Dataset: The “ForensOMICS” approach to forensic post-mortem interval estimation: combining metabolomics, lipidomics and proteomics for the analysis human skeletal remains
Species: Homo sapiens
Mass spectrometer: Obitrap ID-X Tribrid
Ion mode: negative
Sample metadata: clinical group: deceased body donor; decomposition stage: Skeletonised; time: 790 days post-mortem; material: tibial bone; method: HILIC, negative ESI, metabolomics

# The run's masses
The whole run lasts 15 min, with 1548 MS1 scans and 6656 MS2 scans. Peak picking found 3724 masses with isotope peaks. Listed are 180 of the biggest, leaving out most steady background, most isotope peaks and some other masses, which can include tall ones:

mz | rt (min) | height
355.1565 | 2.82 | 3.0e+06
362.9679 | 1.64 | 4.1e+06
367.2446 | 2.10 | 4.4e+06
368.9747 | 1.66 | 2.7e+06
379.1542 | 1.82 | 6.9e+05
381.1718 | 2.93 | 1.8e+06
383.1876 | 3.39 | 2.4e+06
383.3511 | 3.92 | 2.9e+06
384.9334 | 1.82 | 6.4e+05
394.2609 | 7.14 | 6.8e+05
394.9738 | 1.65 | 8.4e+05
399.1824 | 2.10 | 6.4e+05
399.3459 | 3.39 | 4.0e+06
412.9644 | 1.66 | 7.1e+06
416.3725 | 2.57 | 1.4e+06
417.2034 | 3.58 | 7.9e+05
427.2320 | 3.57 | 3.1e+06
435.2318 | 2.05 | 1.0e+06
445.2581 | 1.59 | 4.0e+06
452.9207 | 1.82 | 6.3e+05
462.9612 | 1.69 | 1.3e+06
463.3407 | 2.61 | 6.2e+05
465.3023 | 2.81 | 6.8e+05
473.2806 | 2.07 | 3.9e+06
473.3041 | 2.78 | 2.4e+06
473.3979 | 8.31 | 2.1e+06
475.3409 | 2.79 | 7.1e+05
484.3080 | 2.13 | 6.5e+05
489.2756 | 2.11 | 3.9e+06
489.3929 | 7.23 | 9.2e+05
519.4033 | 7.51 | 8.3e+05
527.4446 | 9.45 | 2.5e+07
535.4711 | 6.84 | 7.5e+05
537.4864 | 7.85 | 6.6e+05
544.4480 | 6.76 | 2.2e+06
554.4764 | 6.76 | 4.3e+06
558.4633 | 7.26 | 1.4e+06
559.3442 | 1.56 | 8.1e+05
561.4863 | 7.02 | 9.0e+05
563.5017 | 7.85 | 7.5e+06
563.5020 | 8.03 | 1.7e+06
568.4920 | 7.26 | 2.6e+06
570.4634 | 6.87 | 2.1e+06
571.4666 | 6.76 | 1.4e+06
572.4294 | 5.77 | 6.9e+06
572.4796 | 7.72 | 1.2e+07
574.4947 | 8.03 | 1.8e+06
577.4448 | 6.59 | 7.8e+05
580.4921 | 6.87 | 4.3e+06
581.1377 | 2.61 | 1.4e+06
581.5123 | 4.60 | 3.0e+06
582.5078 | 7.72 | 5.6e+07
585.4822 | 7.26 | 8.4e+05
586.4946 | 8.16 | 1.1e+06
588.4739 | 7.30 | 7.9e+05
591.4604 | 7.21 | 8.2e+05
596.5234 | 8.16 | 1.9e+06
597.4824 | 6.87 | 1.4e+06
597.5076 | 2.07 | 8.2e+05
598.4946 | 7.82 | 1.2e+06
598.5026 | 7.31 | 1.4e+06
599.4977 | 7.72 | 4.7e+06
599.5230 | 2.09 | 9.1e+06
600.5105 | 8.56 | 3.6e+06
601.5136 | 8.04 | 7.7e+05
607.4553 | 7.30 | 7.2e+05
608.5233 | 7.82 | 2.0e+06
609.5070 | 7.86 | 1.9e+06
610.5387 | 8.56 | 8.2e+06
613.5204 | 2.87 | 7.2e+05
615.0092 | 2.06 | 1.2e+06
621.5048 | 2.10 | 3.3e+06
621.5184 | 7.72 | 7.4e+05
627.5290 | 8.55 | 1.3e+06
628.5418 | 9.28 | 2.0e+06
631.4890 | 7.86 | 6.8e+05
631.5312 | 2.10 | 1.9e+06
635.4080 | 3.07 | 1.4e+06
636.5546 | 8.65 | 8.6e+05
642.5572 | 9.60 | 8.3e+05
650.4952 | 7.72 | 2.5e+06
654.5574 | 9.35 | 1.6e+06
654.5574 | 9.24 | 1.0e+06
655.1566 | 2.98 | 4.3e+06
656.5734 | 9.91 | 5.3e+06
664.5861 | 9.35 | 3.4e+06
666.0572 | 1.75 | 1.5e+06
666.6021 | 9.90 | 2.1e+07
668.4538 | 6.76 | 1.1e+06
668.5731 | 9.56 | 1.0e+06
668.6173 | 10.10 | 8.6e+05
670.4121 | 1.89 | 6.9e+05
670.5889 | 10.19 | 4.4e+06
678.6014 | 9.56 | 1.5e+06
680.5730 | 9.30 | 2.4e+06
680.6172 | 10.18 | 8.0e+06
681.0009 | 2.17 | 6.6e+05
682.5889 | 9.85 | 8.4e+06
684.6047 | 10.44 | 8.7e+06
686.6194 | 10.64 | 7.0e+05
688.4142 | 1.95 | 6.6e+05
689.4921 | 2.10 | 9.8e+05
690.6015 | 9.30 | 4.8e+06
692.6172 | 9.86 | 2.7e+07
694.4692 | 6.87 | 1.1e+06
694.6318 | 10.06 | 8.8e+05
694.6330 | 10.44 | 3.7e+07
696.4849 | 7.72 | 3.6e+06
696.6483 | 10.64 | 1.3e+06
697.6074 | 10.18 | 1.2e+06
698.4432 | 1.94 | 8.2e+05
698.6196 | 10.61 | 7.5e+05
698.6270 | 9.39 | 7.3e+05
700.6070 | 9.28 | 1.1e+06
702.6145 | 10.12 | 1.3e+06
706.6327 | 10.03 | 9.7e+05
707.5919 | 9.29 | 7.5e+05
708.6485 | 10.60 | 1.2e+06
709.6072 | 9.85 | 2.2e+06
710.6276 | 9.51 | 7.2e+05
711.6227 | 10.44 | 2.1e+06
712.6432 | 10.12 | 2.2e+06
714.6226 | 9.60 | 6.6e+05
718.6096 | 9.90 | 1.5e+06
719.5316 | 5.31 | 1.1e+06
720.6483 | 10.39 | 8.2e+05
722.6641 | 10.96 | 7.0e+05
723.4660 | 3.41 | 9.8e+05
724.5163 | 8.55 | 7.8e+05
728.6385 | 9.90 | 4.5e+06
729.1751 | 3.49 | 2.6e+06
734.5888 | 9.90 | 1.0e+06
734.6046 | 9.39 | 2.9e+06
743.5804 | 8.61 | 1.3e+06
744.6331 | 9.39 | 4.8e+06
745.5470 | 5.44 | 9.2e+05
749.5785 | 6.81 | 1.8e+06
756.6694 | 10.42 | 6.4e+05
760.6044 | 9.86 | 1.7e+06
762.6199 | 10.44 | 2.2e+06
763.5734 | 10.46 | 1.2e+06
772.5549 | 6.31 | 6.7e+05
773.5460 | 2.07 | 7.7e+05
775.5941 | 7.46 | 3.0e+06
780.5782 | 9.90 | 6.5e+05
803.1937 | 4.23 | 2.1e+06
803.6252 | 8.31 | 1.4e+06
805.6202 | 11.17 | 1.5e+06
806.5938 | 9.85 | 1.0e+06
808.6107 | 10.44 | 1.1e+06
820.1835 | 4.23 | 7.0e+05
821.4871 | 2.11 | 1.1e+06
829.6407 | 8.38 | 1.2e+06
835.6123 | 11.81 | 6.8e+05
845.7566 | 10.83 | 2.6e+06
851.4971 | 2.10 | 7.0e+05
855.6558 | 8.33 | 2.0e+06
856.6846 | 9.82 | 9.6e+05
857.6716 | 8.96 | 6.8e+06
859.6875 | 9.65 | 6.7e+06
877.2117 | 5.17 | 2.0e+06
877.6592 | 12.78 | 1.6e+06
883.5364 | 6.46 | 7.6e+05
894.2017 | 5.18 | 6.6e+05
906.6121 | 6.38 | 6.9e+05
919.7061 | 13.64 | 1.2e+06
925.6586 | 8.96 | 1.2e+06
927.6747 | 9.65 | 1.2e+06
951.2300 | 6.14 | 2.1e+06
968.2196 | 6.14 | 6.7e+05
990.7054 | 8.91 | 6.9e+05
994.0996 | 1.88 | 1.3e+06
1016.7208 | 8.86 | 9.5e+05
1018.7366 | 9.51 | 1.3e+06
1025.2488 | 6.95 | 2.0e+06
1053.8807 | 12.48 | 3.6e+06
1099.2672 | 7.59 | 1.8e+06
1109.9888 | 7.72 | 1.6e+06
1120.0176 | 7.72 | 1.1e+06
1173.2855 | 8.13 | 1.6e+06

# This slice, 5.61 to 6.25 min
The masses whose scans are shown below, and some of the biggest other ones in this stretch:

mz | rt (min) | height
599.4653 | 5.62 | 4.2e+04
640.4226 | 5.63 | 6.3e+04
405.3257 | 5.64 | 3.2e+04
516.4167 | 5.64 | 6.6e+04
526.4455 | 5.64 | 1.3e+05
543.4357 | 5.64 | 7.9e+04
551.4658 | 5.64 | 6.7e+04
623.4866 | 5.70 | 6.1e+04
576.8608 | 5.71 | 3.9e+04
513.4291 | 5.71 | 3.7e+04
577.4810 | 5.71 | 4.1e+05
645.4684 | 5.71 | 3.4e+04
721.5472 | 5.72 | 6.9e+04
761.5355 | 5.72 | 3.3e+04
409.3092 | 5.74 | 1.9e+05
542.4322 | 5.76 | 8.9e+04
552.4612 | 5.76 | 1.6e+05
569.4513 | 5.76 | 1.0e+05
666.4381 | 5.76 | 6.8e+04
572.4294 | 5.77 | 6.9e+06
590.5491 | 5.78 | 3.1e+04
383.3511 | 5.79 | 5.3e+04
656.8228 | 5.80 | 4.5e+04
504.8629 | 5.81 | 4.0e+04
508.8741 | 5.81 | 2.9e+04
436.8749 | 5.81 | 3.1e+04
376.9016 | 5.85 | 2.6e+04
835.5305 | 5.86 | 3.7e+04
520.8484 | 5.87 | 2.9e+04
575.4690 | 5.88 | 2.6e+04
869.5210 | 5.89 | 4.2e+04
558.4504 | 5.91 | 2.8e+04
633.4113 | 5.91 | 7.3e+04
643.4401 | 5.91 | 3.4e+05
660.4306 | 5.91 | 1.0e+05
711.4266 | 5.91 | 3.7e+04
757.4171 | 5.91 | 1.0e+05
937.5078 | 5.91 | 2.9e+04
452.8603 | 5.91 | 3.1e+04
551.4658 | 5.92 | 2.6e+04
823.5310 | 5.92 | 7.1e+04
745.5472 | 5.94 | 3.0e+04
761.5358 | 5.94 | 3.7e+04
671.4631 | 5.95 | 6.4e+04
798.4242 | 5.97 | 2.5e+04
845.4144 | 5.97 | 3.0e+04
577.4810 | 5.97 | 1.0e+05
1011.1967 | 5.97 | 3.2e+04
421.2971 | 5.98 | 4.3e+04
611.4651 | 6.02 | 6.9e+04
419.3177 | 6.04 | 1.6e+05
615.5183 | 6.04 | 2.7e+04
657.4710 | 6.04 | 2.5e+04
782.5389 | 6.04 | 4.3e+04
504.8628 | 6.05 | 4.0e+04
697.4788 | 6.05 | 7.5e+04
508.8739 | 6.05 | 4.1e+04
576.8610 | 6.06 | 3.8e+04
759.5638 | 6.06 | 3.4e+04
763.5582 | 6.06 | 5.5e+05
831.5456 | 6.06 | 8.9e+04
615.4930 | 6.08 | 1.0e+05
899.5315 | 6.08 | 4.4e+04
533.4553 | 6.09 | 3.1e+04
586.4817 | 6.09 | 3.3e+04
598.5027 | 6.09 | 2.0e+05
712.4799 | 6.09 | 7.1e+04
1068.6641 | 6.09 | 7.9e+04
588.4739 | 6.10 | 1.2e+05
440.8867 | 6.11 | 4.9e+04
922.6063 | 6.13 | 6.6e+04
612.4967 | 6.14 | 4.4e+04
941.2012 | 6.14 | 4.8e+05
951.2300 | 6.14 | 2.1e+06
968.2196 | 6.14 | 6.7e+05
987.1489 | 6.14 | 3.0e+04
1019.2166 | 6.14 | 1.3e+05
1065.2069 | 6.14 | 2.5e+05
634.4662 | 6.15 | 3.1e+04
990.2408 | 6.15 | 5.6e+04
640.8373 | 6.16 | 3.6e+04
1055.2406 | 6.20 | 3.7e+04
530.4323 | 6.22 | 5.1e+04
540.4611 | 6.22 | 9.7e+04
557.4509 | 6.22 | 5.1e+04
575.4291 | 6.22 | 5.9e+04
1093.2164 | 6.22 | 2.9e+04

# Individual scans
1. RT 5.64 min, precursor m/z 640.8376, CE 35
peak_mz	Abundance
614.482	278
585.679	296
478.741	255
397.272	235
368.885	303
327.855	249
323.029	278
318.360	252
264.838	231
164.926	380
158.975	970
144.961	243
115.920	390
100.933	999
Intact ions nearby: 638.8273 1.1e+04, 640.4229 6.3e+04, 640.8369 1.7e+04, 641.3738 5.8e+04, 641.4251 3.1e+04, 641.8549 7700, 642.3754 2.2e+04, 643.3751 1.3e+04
Likely inorganic or metal-containing ion. The spectrum may be mixed.

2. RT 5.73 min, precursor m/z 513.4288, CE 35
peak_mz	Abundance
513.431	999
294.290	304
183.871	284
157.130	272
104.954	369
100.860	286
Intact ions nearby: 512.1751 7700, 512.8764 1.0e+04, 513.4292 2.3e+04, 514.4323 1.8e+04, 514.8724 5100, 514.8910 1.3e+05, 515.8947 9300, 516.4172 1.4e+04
Tentative composition C34H57O3-. Another ion of the same compound would help confirm this.

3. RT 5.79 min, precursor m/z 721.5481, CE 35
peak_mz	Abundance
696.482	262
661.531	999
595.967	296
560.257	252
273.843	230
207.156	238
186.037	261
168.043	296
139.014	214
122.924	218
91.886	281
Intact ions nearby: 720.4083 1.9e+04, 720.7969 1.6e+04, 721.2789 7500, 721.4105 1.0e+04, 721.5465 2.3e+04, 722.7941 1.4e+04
SM 32:0;O2, C37H77N2O6P, [M+HCOO]-; sphingomyelin by its class-specific fragments.
Peaks: 139.014 = C5H3N2O3-; 168.043 = C4H11NO4P-

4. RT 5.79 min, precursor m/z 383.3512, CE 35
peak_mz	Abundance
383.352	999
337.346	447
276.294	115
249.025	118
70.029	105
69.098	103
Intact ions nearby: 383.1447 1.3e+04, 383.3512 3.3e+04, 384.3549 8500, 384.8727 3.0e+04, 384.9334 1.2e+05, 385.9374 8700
Tentative composition C24H47O3-. Class: Fatty Acyls.
Peaks: 337.346 = C23H45O- (loss of CH2O2); 383.352 = C24H47O3- precursor

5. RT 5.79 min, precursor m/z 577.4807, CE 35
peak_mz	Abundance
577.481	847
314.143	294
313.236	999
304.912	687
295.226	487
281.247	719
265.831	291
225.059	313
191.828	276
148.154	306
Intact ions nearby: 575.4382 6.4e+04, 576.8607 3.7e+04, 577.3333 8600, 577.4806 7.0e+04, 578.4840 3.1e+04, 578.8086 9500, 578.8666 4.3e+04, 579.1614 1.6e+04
Tentative composition C36H65O5-. This scan alone may not settle the call.
Peaks: 281.247 = C18H33O2-; 295.226 = C18H31O3-; 313.236 = C18H33O4-; 577.481 = C36H65O5- precursor

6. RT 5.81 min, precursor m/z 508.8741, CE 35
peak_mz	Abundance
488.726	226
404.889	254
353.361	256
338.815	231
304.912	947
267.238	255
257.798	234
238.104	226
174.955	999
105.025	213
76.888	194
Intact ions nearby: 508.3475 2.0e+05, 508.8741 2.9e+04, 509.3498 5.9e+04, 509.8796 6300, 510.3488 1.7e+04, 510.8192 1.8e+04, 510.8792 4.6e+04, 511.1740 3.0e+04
Likely inorganic or metal-containing ion. The spectrum may be mixed.

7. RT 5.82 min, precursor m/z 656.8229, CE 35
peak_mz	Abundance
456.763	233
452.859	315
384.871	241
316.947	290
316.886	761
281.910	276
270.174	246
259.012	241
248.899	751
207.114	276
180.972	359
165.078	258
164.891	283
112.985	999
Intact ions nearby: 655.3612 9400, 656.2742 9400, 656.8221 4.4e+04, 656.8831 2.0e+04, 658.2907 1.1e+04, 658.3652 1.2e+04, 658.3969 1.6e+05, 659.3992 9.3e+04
Likely inorganic or metal-containing ion.

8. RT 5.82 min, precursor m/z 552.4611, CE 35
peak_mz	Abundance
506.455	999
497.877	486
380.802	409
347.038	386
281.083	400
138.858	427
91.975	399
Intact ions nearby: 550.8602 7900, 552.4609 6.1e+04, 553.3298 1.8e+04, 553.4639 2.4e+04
Composition C33H62NO5-; not identified further. This scan alone may not settle the call.

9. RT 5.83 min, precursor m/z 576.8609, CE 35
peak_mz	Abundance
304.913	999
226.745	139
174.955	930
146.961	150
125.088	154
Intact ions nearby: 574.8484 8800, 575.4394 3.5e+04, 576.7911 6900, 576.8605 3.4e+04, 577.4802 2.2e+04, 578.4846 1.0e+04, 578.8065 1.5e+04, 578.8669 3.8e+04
Likely inorganic or metal-containing ion.

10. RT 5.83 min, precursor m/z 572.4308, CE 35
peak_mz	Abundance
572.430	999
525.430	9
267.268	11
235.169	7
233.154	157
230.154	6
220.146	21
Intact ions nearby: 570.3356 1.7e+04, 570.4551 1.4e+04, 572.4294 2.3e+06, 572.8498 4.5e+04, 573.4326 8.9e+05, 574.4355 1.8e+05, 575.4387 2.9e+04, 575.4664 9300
Tentative composition C35H58NO5-.
Peaks: 233.154 = C15H21O2-; 235.169 = C15H23O2-; 267.268 = C18H35O-; 572.430 = C35H58NO5- precursor

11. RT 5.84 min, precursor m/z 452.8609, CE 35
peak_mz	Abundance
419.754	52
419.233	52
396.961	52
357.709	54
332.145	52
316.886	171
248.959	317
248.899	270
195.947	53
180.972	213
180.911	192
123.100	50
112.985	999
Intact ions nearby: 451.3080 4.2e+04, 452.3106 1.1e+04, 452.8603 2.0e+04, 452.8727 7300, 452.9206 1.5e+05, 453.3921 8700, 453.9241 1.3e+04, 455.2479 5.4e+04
Likely inorganic or metal-containing ion. The spectrum may be mixed.

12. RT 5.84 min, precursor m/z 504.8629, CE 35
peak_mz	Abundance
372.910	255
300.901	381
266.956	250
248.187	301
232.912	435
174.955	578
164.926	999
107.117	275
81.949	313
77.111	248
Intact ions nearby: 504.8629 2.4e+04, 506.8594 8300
Likely inorganic or metal-containing ion.

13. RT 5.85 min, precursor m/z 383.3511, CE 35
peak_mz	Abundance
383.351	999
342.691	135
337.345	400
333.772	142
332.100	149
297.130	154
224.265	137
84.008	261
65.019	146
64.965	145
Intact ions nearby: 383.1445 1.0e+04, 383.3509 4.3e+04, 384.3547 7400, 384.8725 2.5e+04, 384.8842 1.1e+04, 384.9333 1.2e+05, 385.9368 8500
Tentative composition C24H47O3-. This scan alone may not settle the call.

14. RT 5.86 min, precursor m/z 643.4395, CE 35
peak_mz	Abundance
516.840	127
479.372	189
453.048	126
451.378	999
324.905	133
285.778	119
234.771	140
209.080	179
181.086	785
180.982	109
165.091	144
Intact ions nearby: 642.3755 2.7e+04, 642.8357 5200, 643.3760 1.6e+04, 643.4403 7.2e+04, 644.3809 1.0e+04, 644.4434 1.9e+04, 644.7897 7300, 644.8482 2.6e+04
Tentative composition C35H63O10-.
Peaks: 165.091 = C10H13O2-; 181.086 = C10H13O3-; 209.080 = C11H13O4-; 451.378 = C28H51O4- (loss of C7H12O6); 479.372 = C29H51O5- (loss of C6H12O5)

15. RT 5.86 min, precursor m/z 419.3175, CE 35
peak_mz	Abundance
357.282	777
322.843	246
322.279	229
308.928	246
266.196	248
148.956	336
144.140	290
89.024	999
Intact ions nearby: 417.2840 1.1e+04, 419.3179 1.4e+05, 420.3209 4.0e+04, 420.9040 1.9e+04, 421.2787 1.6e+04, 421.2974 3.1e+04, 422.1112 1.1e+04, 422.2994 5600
No confident formula. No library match.

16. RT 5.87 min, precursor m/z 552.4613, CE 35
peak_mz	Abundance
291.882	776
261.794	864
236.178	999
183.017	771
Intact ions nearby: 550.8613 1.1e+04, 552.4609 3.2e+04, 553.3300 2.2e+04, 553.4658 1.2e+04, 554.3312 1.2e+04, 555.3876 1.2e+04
Tentative composition C33H62NO5-. This scan alone may not settle the call.

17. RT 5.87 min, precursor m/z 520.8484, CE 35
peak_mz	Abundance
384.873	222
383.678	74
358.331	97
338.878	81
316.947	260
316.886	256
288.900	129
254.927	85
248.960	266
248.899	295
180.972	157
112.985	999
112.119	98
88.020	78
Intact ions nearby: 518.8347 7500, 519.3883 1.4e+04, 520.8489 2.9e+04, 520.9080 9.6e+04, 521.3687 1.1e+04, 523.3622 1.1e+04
Likely inorganic or metal-containing ion. The spectrum may be mixed.

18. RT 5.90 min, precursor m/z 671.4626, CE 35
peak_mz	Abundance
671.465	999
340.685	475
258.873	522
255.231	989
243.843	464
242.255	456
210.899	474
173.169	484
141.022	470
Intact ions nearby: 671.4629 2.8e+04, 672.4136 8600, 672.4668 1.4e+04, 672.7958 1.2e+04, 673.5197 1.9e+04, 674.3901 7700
Composition C37H68O8P-; not identified further. This scan alone may not settle the call. Much of the strong signal is not assigned to this ion.

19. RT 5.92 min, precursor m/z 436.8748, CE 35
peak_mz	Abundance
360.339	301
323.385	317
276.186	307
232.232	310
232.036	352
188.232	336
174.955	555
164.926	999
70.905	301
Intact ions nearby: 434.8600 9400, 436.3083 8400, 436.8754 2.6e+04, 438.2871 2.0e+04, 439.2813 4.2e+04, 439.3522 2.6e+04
Likely inorganic or metal-containing ion. This scan alone may not settle the call.

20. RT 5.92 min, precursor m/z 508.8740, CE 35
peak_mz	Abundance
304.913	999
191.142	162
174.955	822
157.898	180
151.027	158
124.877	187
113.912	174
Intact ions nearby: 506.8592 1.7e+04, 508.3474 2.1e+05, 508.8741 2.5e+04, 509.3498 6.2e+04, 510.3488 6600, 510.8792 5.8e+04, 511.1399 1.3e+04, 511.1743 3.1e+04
Likely inorganic or metal-containing ion. The spectrum may be mixed.

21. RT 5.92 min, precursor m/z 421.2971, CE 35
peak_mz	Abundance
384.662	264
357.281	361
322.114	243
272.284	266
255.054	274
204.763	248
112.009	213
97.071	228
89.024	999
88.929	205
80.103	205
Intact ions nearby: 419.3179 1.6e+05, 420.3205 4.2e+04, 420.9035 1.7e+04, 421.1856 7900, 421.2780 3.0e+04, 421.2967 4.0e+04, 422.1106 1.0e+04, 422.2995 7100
Losses from the precursor: CH2O2 + H2O to 357.281. No confident formula. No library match. The spectrum may be mixed.

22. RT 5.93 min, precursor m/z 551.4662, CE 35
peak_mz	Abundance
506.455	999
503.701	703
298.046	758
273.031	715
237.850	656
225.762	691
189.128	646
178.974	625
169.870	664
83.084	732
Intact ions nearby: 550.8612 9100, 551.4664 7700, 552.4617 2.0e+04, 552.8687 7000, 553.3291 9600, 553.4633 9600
Tentative composition C34H63O5-. Another ion of the same compound would help confirm this. Much of the strong signal is not assigned to this ion. The spectrum may be mixed.

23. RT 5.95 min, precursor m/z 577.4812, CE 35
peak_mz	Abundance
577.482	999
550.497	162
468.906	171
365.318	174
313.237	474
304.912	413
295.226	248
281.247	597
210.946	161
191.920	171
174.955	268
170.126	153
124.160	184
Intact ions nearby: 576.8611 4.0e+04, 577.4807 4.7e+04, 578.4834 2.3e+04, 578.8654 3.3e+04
Tentative composition C36H65O5-. This scan alone may not settle the call.

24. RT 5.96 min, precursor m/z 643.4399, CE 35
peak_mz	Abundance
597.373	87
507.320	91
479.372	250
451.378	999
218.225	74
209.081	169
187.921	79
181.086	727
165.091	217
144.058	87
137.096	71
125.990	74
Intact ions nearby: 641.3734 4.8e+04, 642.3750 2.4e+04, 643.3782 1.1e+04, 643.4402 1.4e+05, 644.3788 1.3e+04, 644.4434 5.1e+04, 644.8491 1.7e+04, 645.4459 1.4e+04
Tentative composition C35H63O10-.
Peaks: 137.096 = C9H13O-; 165.091 = C10H13O2-; 181.086 = C10H13O3-; 209.081 = C11H13O4-; 451.378 = C28H51O4- (loss of C7H12O6); 479.372 = C29H51O5- (loss of C6H12O5); 507.320 = C25H47O10- (loss of C10H16)

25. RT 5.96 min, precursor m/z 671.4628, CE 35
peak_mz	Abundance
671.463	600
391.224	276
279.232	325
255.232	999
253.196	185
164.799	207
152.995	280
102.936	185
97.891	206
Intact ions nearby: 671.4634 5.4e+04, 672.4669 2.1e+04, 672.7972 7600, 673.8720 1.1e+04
PA 16:0_18:2, C37H69O8P, [M-H]-; phosphatidic acid by its class-specific fragments.
Peaks: 152.995 = C3H6O5P-; 253.196 = C19H25-; 255.232 = C16H31O2-; 279.232 = C18H31O2-; 391.224 = C19H36O6P-; 671.463 = C37H68O8P- precursor

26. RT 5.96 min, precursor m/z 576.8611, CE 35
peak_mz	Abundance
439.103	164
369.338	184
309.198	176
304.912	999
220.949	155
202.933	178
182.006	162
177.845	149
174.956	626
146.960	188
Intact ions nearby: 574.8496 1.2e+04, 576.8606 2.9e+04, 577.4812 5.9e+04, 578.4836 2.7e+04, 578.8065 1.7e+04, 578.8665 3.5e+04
Likely inorganic or metal-containing ion. The spectrum may be mixed.

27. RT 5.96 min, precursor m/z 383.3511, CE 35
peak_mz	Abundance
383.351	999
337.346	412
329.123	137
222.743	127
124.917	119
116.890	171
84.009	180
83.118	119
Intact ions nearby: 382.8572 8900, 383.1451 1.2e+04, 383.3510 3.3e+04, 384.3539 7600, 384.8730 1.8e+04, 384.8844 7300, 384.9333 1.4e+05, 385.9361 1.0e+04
Tentative composition C24H47O3-.

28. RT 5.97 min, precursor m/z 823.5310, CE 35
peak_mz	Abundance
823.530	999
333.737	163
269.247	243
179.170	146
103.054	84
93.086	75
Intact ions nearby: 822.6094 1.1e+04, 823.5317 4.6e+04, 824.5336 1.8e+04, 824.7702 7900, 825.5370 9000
A weak lead: PI 33:0, C42H81O13P, [M-H]-.

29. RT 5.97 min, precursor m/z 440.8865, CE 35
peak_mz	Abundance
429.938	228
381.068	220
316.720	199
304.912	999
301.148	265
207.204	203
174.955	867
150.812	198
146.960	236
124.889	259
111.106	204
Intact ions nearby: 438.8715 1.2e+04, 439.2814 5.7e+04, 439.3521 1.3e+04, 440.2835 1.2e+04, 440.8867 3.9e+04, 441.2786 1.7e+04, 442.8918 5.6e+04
Likely inorganic or metal-containing ion.

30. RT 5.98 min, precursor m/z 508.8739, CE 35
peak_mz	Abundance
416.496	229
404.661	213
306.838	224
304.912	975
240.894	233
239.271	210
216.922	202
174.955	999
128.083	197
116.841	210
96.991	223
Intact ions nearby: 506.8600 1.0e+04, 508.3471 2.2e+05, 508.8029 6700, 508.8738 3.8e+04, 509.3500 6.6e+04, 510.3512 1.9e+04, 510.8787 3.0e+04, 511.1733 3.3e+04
Likely inorganic or metal-containing ion. The spectrum may be mixed.

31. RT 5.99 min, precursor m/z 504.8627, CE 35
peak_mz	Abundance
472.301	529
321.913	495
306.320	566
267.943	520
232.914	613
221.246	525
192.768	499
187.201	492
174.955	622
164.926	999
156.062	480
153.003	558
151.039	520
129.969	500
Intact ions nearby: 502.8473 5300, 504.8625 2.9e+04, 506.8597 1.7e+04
Likely inorganic or metal-containing ion. This scan alone may not settle the call.

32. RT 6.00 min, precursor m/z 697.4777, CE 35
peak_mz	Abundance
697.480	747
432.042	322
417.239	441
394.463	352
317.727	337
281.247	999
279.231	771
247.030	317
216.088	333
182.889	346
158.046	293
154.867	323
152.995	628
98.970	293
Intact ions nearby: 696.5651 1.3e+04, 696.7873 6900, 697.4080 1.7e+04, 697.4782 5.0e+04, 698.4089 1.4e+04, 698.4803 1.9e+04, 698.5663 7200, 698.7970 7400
Fragments are those of a phosphatidic acid. Mass fits PA 18:1_18:2, C39H71O8P, as [M-H]-.
Peaks: 152.995 = C3H6O5P-; 279.231 = C18H31O2-; 281.247 = C18H33O2-; 417.239 = C21H38O6P-; 697.480 = C39H70O8P- precursor

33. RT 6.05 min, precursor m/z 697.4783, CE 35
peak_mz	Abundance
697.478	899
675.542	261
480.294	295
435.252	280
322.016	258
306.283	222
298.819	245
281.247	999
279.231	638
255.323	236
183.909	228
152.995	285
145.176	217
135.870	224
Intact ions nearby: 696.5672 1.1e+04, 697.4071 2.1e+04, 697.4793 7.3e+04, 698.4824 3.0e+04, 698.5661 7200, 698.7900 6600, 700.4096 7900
Lipid: PA 18:1_18:2 (C39H71O8P, [M-H]-).
Peaks: 152.995 = C3H6O5P-; 279.231 = C18H31O2-; 281.247 = C18H33O2-; 435.252 = C21H40O7P-; 697.478 = C39H70O8P- precursor

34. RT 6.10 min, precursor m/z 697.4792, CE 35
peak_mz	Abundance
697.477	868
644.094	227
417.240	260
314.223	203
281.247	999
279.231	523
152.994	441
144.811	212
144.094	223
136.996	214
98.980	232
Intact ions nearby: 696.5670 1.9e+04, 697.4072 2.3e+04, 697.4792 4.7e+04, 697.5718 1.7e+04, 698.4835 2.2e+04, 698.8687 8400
Level 3: PA 18:1_18:2 | C39H71O8P | [M-H]-.
Peaks: 152.994 = C3H6O5P-; 279.231 = C18H31O2-; 281.247 = C18H33O2-; 417.240 = C21H38O6P-; 697.477 = C39H70O8P- precursor

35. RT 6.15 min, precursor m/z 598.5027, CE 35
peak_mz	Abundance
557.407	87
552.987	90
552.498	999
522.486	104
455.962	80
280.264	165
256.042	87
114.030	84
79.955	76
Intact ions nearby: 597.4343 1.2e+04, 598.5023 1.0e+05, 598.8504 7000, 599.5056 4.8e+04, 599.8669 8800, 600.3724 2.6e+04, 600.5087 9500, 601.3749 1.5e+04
Composition C35H68NO6-; not identified further.
Peaks: 280.264 = C18H34NO-; 522.486 = C33H64NO3- (loss of C2H4O3); 552.498 = C34H66NO4- (loss of CH2O2)

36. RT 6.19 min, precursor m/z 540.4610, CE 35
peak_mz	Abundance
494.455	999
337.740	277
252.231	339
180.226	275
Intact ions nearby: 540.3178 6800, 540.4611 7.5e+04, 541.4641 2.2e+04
Composition C32H62NO5-; not identified further.
Peaks: 252.231 = C16H30NO-; 494.455 = C31H60NO3- (loss of CH2O2)

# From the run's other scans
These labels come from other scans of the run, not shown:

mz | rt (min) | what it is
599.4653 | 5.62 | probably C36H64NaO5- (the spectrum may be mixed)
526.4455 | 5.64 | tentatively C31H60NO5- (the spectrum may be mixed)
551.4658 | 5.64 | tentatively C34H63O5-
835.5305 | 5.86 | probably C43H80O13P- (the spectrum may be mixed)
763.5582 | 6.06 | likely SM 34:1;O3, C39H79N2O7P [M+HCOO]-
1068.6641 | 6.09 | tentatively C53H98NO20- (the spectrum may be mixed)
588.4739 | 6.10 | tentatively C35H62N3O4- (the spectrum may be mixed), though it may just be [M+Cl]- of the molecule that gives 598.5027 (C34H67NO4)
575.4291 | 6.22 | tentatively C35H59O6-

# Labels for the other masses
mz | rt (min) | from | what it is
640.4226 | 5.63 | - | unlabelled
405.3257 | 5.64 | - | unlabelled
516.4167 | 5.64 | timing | probably [M+Cl]- of the molecule that gives 526.4455 (tentatively C30H59NO3)
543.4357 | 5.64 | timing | probably [M+NO3]- of the molecule that gives 526.4455 (tentatively C30H59NO3)
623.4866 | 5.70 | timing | probably [M+HCOO]- of the molecule that gives 577.4810 (tentatively C36H66O5)
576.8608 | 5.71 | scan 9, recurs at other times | probably an inorganic or metal-containing ion (perhaps background, or a peak's tail)
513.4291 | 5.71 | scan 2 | tentatively C34H57O3-
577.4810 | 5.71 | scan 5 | tentatively C36H65O5-, which with 623.4866 and 645.4684 fits [M-H]- of C36H66O5
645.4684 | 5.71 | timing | probably [M-H+HCOONa]- of the molecule that gives 577.4810 (tentatively C36H66O5)
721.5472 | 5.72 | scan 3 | SM 32:0;O2, C37H77N2O6P [M+HCOO]-
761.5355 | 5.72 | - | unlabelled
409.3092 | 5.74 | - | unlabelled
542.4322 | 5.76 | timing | probably [M+Cl]- of the molecule that gives 552.4612 (C32H61NO3)
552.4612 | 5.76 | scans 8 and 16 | probably C33H62NO5-, which with 542.4322 and 569.4513 fits [M+HCOO]- of C32H61NO3
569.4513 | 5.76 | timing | probably [M+NO3]- of the molecule that gives 552.4612 (C32H61NO3)
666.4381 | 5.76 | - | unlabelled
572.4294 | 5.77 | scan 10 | tentatively C35H58NO5-
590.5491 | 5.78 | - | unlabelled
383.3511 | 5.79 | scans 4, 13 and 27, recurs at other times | tentatively C24H47O3- (perhaps background, or a peak's tail)
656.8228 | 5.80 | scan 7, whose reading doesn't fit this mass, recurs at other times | unlabelled (perhaps background, or a peak's tail)
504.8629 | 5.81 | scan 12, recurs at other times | probably an inorganic or metal-containing ion (perhaps background, or a peak's tail)
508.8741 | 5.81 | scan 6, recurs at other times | probably an inorganic or metal-containing ion (perhaps background, or a peak's tail)
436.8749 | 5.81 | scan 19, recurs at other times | probably an inorganic or metal-containing ion (perhaps background, or a peak's tail)
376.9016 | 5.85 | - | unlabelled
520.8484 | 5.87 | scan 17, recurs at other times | probably an inorganic or metal-containing ion (perhaps background, or a peak's tail)
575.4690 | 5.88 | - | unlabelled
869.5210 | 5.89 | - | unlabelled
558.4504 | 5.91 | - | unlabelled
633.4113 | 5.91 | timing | probably [M+Cl]- of the molecule that gives 643.4401 (tentatively C34H62O8)
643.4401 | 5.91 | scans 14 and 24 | tentatively C35H63O10-, which with 633.4113, 660.4306 and 711.4266 fits [M+HCOO]- of C34H62O8
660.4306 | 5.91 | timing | probably [M+NO3]- of the molecule that gives 643.4401 (tentatively C34H62O8)
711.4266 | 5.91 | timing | probably [M+HCOO+HCOONa]- of the molecule that gives 643.4401 (tentatively C34H62O8)
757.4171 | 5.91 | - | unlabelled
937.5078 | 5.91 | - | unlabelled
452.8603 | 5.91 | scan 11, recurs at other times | probably an inorganic or metal-containing ion (perhaps background, or a peak's tail)
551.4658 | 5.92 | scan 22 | tentatively C34H63O5- (the spectrum may be mixed)
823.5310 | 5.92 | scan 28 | tentatively PI 33:0, C42H81O13P [M-H]-
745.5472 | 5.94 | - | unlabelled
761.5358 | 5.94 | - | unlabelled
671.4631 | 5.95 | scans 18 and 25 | PA 16:0_18:2, C37H69O8P [M-H]-
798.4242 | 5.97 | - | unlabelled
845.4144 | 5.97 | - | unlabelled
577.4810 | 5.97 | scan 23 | tentatively C36H65O5-
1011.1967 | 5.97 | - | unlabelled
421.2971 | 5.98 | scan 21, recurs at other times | unlabelled (perhaps background, or a peak's tail)
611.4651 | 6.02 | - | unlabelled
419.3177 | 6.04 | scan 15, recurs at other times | unlabelled (perhaps background, or a peak's tail)
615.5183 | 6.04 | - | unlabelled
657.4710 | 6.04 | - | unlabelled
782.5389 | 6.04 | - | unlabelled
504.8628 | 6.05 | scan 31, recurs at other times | probably an inorganic or metal-containing ion (perhaps background, or a peak's tail)
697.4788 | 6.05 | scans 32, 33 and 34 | PA 18:1_18:2, C39H71O8P [M-H]-
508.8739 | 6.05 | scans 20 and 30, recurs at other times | probably an inorganic or metal-containing ion (perhaps background, or a peak's tail)
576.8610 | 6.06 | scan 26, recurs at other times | probably an inorganic or metal-containing ion (perhaps background, or a peak's tail)
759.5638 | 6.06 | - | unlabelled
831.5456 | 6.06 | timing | probably [M+HCOO+HCOONa]- of the molecule that gives 763.5582 (likely SM 34:1;O3)
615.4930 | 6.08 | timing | probably [M+NO3]- of the molecule that gives 598.5027 (C34H67NO4)
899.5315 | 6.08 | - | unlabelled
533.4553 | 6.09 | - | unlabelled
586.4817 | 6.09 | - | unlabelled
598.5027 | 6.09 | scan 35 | C35H68NO6-, which with 615.4930 fits [M+HCOO]- of C34H67NO4
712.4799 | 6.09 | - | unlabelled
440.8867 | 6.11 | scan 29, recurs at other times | probably an inorganic or metal-containing ion (perhaps background, or a peak's tail)
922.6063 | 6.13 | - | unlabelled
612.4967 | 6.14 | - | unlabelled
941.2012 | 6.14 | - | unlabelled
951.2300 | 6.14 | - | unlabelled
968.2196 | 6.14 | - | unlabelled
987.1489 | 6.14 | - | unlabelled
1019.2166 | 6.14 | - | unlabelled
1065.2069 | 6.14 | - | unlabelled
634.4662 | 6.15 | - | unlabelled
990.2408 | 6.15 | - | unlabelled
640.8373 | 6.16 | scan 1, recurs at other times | probably an inorganic or metal-containing ion (perhaps background, or a peak's tail)
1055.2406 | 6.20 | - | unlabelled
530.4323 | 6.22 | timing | probably [M+Cl]- of the molecule that gives 540.4611 (C31H61NO3)
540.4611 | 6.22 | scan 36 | C32H62NO5-, which with 530.4323 and 557.4509 fits [M+HCOO]- of C31H61NO3
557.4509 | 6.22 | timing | probably [M+NO3]- of the molecule that gives 540.4611 (C31H61NO3)
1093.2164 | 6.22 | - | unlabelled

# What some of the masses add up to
- At 5.64 min, 3 masses probably come from one molecule, C30H59NO3: 526.4455 [M+HCOO]-, 516.4167 [M+Cl]- and 543.4357 [M+NO3]-.
- At 5.71 min, 3 masses probably come from one molecule, C36H66O5: 577.4810 [M-H]-, 623.4866 [M+HCOO]- and 645.4684 [M-H+HCOONa]-.
- At 5.76 min, 3 masses probably come from one molecule, C32H61NO3: 552.4612 [M+HCOO]-, 542.4322 [M+Cl]- and 569.4513 [M+NO3]-.
- At 5.91 min, 4 masses probably come from one molecule, C34H62O8: 643.4401 [M+HCOO]-, 633.4113 [M+Cl]-, 660.4306 [M+NO3]- and 711.4266 [M+HCOO+HCOONa]-.
- At 6.06 min, 2 masses probably come from one molecule, likely SM 34:1;O3 (C39H79N2O7P): 763.5582 [M+HCOO]- and 831.5456 [M+HCOO+HCOONa]-.
- At 6.09 min, 2 masses probably come from one molecule, C34H67NO4: 598.5027 [M+HCOO]- and 615.4930 [M+NO3]-.
- At 6.22 min, 3 masses probably come from one molecule, C31H61NO3: 540.4611 [M+HCOO]-, 530.4323 [M+Cl]- and 557.4509 [M+NO3]-.